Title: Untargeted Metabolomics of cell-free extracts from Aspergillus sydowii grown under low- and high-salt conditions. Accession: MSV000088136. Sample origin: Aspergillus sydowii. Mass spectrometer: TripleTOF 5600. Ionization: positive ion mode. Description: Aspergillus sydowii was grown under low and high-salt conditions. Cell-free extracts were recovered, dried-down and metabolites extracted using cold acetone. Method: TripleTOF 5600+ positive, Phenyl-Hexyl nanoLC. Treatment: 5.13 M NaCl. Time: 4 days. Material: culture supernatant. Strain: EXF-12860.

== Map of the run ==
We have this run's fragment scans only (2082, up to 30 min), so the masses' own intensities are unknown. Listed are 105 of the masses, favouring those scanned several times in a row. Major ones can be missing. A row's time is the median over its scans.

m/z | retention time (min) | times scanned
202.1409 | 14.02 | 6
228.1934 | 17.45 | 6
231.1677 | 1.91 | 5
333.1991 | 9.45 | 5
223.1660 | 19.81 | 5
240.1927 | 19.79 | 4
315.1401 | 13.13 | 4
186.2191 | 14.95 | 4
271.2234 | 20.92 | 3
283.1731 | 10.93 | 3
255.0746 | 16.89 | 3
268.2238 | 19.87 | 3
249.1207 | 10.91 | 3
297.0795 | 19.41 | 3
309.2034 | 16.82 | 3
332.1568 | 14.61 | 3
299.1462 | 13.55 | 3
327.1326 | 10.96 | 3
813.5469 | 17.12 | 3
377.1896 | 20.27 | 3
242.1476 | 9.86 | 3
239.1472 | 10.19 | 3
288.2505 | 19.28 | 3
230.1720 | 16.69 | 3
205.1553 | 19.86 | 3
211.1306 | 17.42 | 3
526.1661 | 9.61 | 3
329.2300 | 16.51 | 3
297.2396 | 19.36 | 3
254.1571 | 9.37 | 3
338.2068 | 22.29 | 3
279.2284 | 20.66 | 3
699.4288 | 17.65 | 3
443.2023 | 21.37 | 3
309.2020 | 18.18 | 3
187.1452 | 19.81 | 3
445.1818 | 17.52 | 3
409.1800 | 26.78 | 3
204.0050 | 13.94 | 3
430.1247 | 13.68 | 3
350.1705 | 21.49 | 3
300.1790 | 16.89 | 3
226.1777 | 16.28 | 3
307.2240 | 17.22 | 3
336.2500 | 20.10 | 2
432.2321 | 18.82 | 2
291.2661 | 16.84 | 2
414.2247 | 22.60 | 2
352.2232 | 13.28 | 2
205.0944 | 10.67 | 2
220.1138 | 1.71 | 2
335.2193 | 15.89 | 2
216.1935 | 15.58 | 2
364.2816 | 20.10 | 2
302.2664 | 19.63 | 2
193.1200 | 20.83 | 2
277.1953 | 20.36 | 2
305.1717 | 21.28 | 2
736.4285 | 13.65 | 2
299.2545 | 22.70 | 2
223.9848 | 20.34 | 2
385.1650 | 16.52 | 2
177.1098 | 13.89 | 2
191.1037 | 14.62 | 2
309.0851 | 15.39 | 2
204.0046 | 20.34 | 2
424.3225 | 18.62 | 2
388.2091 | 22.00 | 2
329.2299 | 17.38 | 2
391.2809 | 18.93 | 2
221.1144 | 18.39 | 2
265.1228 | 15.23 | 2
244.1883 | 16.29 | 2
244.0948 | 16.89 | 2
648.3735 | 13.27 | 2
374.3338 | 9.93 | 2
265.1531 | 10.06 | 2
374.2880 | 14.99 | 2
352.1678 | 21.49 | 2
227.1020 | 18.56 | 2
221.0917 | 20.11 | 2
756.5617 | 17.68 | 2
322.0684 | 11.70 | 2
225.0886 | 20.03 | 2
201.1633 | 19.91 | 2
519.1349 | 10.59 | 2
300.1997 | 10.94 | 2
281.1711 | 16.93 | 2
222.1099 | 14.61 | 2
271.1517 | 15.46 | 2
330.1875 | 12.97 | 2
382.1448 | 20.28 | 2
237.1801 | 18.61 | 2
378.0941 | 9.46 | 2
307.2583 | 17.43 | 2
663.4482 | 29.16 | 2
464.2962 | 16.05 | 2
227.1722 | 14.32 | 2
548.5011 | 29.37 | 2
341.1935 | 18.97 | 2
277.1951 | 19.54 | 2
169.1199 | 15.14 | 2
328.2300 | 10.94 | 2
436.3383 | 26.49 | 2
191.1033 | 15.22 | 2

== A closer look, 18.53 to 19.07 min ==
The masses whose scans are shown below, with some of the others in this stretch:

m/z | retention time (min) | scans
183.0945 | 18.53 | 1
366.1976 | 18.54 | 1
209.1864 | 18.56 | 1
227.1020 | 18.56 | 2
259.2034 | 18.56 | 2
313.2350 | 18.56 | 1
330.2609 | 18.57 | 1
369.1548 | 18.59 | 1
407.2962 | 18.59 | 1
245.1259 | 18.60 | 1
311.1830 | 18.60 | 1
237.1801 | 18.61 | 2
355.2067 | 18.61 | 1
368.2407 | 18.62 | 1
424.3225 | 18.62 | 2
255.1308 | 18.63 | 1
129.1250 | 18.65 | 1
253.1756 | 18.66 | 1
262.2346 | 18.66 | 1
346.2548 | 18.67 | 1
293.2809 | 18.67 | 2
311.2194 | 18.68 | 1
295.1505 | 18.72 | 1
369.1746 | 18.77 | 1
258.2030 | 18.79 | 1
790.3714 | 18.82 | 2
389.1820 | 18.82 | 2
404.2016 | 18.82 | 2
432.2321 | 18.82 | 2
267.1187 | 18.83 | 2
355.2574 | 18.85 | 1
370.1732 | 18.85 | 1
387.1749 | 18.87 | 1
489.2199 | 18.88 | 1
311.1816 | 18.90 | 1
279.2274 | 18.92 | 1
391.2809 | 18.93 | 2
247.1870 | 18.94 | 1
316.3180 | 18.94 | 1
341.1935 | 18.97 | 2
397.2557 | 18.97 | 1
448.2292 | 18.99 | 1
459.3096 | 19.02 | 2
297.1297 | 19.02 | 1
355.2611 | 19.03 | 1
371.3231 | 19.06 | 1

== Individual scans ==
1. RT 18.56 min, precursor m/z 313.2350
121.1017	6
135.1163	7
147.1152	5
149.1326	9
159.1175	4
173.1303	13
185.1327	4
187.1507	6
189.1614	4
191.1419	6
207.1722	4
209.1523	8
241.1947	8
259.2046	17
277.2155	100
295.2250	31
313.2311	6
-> Ion formula C18H33O4+; adduct and structure open. Estimated probability 1.00.
Peaks:
- 121.1017 C9H13+
- 135.1163 C10H15+
- 149.1326 C11H17+
- 159.1175 C12H15+
- 209.1523 C13H21O2+
- 241.1947 C18H25+
- 259.2046 C18H27O+ loss of 3 H2O
- 277.2155 C18H29O2+ loss of 2 H2O
- 295.2250 C18H31O3+ loss of H2O

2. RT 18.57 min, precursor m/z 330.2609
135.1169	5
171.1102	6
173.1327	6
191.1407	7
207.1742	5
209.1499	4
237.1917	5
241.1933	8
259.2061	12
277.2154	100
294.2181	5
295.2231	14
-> Ion formula C18H36NO4+; adduct and structure open. Estimated probability 0.99.
Peaks:
- 135.1169 C10H15+
- 173.1327 C13H17+
- 241.1933 C18H25+
- 259.2061 C18H27O+
- 277.2154 C18H29O2+ loss of 2 H2O + NH3

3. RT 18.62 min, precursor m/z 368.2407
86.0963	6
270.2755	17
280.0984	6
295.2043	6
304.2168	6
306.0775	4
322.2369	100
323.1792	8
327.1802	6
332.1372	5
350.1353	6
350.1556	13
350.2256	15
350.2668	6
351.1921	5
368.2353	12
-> Ion formula C20H34NO5+; adduct and structure open. Estimated probability 0.96.
Peaks:
- 86.0963 C5H12N+
- 322.2369 C19H32NO3+ loss of CH2O2

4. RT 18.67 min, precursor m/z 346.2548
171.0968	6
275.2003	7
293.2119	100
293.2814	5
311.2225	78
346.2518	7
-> A weak lead: FA 18:2;O3, C18H32O5, [M+NH4]+. A better scan would help confirm this. Estimated probability 0.51.
Peaks:
- 275.2003 C18H27O2+
- 293.2119 C18H29O3+ loss of 2 H2O + NH3
- 311.2225 C18H31O4+ loss of H2O + NH3

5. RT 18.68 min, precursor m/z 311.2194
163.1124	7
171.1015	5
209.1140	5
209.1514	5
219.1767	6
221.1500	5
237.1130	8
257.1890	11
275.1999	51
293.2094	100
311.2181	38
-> Ion formula C18H31O4+; adduct and structure open. Estimated probability 1.00.
Peaks:
- 163.1124 C11H15O+
- 171.1015 C9H15O3+
- 257.1890 C18H25O+ loss of 3 H2O
- 275.1999 C18H27O2+ loss of 2 H2O
- 293.2094 C18H29O3+ loss of H2O
- 311.2181 C18H31O4+ precursor

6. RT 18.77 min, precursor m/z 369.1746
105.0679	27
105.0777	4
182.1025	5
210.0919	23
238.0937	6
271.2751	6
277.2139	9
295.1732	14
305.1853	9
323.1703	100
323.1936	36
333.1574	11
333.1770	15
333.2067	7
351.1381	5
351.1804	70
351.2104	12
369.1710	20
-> Losses from the precursor: 2 H2O to 333.1574, CH2O2 to 323.1703.

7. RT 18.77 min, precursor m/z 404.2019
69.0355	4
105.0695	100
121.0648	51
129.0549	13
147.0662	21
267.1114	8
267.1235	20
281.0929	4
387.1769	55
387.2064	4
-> C22H30NO6+; most likely C22H26O6 as [M+NH4]+. No structure assigned. Estimated probability 0.97.
Peaks:
- 105.0695 C8H9+
- 121.0648 C8H9O+
- 129.0549 C6H9O3+
- 267.1235 C14H19O5+
- 387.1769 C22H27O6+ loss of NH3
Ranked candidates for C22H26O6 [M+NH4]+:
- Cc1ccc(C2OC3COC(c4ccc(C)cc4)OC3C(C(O)CO)O2)cc1, p=47%
- Cc1cccc(C2OC3COC(c4cccc(C)c4)OC3C(C(O)CO)O2)c1, p=6%
- Cc1ccccc1C1OC2COC(c3ccccc3C)OC2C(C(O)CO)O1, p=5%
- Cc1ccc(C2OCC(C3OC(c4ccc(C)cc4)OC3C(O)CO)O2)cc1, p=4%
- not listed, p=38%

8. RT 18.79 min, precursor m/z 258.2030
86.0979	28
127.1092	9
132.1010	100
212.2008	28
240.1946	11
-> C14H28NO3+; most likely C14H27NO3 as [M+H]+. No structure assigned. Estimated probability 0.97. Class: Carboxylic acids and derivatives.
Peaks:
- 132.1010 C6H14NO2+
- 212.2008 C13H26NO+ loss of CH2O2
- 240.1946 C14H26NO2+ loss of H2O
Ranked candidates for C14H27NO3 [M+H]+:
- Leu-C8:0, CCCCCCCC(=O)NC(CC(C)C)C(=O)O, p=14%
- 3-methyl-2-(octanoylamino)pentanoic acid, CCCCCCCC(=O)NC(C(=O)O)C(C)CC (in silico), p=6%
- not listed, p=80%

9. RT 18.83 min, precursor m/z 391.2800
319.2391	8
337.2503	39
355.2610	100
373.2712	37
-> [M+H]+ of C24H38O4; best candidate, uncertain: 3a,7k-chenodeoxy-cholic-acid, CC(CCC(=O)O)C1CCC2C3C(=O)CC4CC(O)CCC4(C)C3CCC12C. Estimated probability 0.50. Class: Steroids and steroid derivatives.
Peaks:
- 337.2503 C24H33O+ loss of 3 H2O
- 355.2610 C24H35O2+ loss of 2 H2O
- 373.2712 C24H37O3+ loss of H2O
Ranked candidates:
- 3a,7k-chenodeoxy-cholic-acid, CC(CCC(=O)O)C1CCC2C3C(=O)CC4CC(O)CCC4(C)C3CCC12C as [M+H]+, p=50%
- 3alpha,12beta-Dihydroxy-5beta-chol-9(11)-en-24-oic Acid, CC(CCC(=O)O)C1CCC2C3CCC4CC(O)CCC4(C)C3=CC(O)C12C as [M+H]+, p=20%
- 7-Ketoisodeoxycholic acid, CC(CCC(=O)O)C1CCC2C3C(=O)CC4CCCCC4(C)C3CC(O)C12C as [M+H]+, p=10%
- 3beta-Hydroxy-11-oxo-5beta-cholan-24-oic Acid, CC(CCC(=O)O)C1CCC2C3CCC4CC(O)CCC4(C)C3C(=O)CC12C as [M+H]+, p=7%
- cholic acid, CC(CCC(=O)O)C1CCC2C3C(O)CC4CC(O)CCC4(C)C3CC(O)C12C as [M+H-H2O]+, p=4%
- not listed, p=9%

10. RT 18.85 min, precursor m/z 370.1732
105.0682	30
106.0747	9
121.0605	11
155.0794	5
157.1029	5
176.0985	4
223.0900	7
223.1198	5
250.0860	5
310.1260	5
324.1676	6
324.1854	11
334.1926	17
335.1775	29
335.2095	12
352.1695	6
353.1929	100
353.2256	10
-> Best ion formula, uncertain: C20H24N3O4+. Much of the strong signal is not assigned to this ion.

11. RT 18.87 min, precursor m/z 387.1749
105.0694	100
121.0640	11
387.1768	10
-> Appears at about the same time as scan 7, and the two masses fit one molecule, C22H26O6, as [M+NH4]+ there and [M+H]+ here. [M+H]+ of C22H26O6; best candidate, uncertain: Cc1ccc(C2OC3COC(c4ccc(C)cc4)OC3C(C(O)CO)O2)cc1. Estimated probability 0.50.
Peaks:
- 105.0694 C8H9+
- 121.0640 C8H9O+
- 387.1768 C22H27O6+ precursor
Ranked candidates for C22H26O6 [M+H]+:
- Cc1ccc(C2OC3COC(c4ccc(C)cc4)OC3C(C(O)CO)O2)cc1, p=50%
- Cc1ccc(C2OCC(C3OC(c4ccc(C)cc4)OC3C(O)CO)O2)cc1, p=5%
- Cc1ccc(C2OCC(C(O)C(O)C3COC(c4ccc(C)cc4)O3)O2)cc1, p=4%
- not listed, p=41%

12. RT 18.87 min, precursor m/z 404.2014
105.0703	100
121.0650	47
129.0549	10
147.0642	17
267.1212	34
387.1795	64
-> Comes out with scan 11, and together they fit one molecule, C22H26O6, as [M+H]+ there and [M+NH4]+ here. So this ion is probably C22H30NO6+.
Peaks:
- 105.0703 C8H9+
- 121.0650 C8H9O+
- 129.0549 C6H9O3+
- 147.0642 C6H11O4+
- 267.1212 C14H19O5+
- 387.1795 C22H27O6+ loss of NH3
Ranked candidates for C22H26O6 [M+NH4]+:
- Cc1ccc(C2OC3COC(c4ccc(C)cc4)OC3C(C(O)CO)O2)cc1, p=47%
- Cc1cccc(C2OC3COC(c4cccc(C)c4)OC3C(C(O)CO)O2)c1, p=6%
- Cc1ccccc1C1OC2COC(c3ccccc3C)OC2C(C(O)CO)O1, p=5%
- Cc1ccc(C2OCC(C3OC(c4ccc(C)cc4)OC3C(O)CO)O2)cc1, p=4%
- not listed, p=38%

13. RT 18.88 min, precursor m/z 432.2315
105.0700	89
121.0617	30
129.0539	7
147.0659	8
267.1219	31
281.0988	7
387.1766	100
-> Losses from the precursor: C2H7N to 387.1766. Low-mass fragments fit 105.0700 C8H9+. Tentative formulas, best first: C22H35NNaO6+, score 0.10; C19H34N3O8+, score 0.10.

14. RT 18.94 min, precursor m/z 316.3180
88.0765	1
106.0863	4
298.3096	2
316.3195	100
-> Ion formula C19H42NO2+; adduct and structure open. Estimated probability 1.00.
Peaks:
- 298.3096 C19H40NO+ loss of H2O
- 316.3195 C19H42NO2+ precursor

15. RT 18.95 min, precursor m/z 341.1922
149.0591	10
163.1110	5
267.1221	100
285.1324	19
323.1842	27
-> C18H29O6+; most likely C18H28O6 as [M+H]+. No structure assigned. Estimated probability 0.95. Class: Benzene and substituted derivatives.
Peaks:
- 149.0591 C9H9O2+
- 163.1110 C11H15O+
- 267.1221 C14H19O5+ loss of C4H10O
- 285.1324 C14H21O6+ loss of C4H8
- 323.1842 C18H27O5+ loss of H2O
Ranked candidates for C18H28O6 [M+H]+:
- CC(C)(C)c1cc(CCC(=O)OCC(CO)(CO)CO)ccc1O (in silico), p=21%
- not listed, p=79%

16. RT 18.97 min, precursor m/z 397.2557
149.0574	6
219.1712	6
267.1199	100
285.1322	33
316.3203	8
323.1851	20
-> Best ion formula, uncertain: C22H37O6+. A better scan would help confirm this. Much of the strong signal is not assigned to this ion.

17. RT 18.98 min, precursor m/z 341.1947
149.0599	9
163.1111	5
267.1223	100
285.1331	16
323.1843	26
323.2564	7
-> C18H29O6+; most likely C18H28O6 as [M+H]+. No structure assigned. Estimated probability 0.95. Class: Benzene and substituted derivatives.
Peaks:
- 149.0599 C9H9O2+
- 163.1111 C11H15O+
- 267.1223 C14H19O5+ loss of C4H10O
- 285.1331 C14H21O6+ loss of C4H8
- 323.1843 C18H27O5+ loss of H2O
Ranked candidates for C18H28O6 [M+H]+:
- CC(C)(C)c1cc(CCC(=O)OCC(CO)(CO)CO)ccc1O (in silico), p=21%
- not listed, p=79%

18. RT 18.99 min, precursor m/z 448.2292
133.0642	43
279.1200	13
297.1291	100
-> Ion formula C24H34NO7+; adduct and structure open. A better scan would help confirm this. Much of the strong signal is not assigned to this ion.

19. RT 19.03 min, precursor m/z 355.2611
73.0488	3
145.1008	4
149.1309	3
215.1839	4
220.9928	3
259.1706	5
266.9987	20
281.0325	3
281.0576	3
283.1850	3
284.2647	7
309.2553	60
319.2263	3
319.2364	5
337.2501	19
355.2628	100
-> Ion formula C24H35O2+; adduct and structure open. Possibly formed in the source. Estimated probability 0.94.
Peaks:
- 145.1008 C11H13+
- 259.1706 C17H23O2+ loss of C7H12
- 309.2553 C23H33+ loss of CH2O2
- 337.2501 C24H33O+ loss of H2O
- 355.2628 C24H35O2+ precursor

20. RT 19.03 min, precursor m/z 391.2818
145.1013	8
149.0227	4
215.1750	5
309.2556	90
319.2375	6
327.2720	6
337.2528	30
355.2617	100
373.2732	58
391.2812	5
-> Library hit: 12-Ketolithocholic acid; C24H38O4; [M+H]+; C12CCC3C(CC(=O)C4(C)C(C(C)CCC(=O)O)CCC34)C1(C)CCC(O)C2.
Peaks:
- 145.1013 C11H13+
- 149.0227 C8H5O3+
- 309.2556 C23H33+
- 337.2528 C24H33O+ loss of 3 H2O
- 355.2617 C24H35O2+ loss of 2 H2O
- 373.2732 C24H37O3+ loss of H2O
- 391.2812 C24H39O4+ precursor

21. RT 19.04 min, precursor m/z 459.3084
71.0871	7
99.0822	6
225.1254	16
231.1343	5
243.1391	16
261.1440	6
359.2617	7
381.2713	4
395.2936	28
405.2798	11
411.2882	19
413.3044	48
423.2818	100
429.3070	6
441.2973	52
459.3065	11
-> Best ion formula, uncertain: C28H43O5+. A better scan would help confirm this. Estimated probability 0.79.
Peaks:
- 243.1391 C16H19O2+
- 395.2936 C27H39O2+ loss of CH2O2 + H2O
- 405.2798 C28H37O2+ loss of 3 H2O
- 411.2882 C27H39O3+ loss of CH4O2
- 413.3044 C27H41O3+ loss of CH2O2
- 441.2973 C28H41O4+ loss of H2O
- 459.3065 C28H43O5+ precursor

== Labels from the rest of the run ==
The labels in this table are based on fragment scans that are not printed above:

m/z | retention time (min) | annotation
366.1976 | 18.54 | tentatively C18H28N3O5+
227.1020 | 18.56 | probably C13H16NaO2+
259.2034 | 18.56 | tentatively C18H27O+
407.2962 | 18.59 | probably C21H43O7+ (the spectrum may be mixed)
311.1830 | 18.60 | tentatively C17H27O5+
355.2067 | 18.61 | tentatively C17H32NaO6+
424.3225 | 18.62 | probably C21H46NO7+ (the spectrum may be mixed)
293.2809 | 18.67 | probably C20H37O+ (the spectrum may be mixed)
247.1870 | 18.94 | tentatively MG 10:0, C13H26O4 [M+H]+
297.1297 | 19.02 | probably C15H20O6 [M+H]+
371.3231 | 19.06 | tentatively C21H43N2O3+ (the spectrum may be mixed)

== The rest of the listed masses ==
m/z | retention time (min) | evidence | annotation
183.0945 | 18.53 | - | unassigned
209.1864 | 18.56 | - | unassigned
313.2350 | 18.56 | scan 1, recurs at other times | C18H33O4+ (perhaps background, or a peak's tail)
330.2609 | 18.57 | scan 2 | C18H36NO4+
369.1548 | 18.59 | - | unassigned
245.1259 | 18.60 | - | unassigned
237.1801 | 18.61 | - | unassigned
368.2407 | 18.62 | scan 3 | C20H34NO5+
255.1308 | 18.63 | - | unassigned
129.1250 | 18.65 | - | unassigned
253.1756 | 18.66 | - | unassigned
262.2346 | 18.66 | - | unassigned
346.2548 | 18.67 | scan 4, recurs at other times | tentatively FA 18:2;O3, C18H32O5 [M+NH4]+ (perhaps background, or a peak's tail)
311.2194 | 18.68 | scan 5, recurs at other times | C18H31O4+ (perhaps background, or a peak's tail)
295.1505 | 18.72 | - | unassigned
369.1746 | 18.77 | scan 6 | unassigned
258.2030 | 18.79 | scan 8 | probably C14H27NO3 [M+H]+
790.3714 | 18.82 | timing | probably [2M+NH4]+ of the molecule that gives 387.1749 (C22H26O6)
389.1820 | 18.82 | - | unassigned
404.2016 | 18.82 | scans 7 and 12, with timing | probably [M+NH4]+ of the molecule that gives 387.1749 (C22H26O6)
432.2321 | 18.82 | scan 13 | unassigned
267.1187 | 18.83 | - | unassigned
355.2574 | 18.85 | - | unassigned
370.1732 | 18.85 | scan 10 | tentatively C20H24N3O4+ (the spectrum may be mixed)
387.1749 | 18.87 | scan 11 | tentatively Cc1ccc(C2OC3COC(c4ccc(C)cc4)OC3C(C(O)CO)O2)cc1, C22H26O6 [M+H]+
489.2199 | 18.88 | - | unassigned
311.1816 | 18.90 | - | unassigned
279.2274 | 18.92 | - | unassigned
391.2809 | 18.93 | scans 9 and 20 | putatively 12-Ketolithocholic acid, C24H38O4 [M+H]+
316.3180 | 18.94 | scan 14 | C19H42NO2+
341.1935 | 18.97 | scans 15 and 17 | probably C18H28O6 [M+H]+
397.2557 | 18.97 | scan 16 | tentatively C22H37O6+ (the spectrum may be mixed)
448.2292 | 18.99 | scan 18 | probably C24H34NO7+ (the spectrum may be mixed)
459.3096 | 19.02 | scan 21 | tentatively C28H43O5+
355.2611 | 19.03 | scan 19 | C24H35O2+

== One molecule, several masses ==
- At 18.87 min, 3 masses probably come from one molecule, tentatively Cc1ccc(C2OC3COC(c4ccc(C)cc4)OC3C(C(O)CO)O2)cc1 (C22H26O6): 387.1749 [M+H]+, 404.2016 [M+NH4]+ and 790.3714 [2M+NH4]+.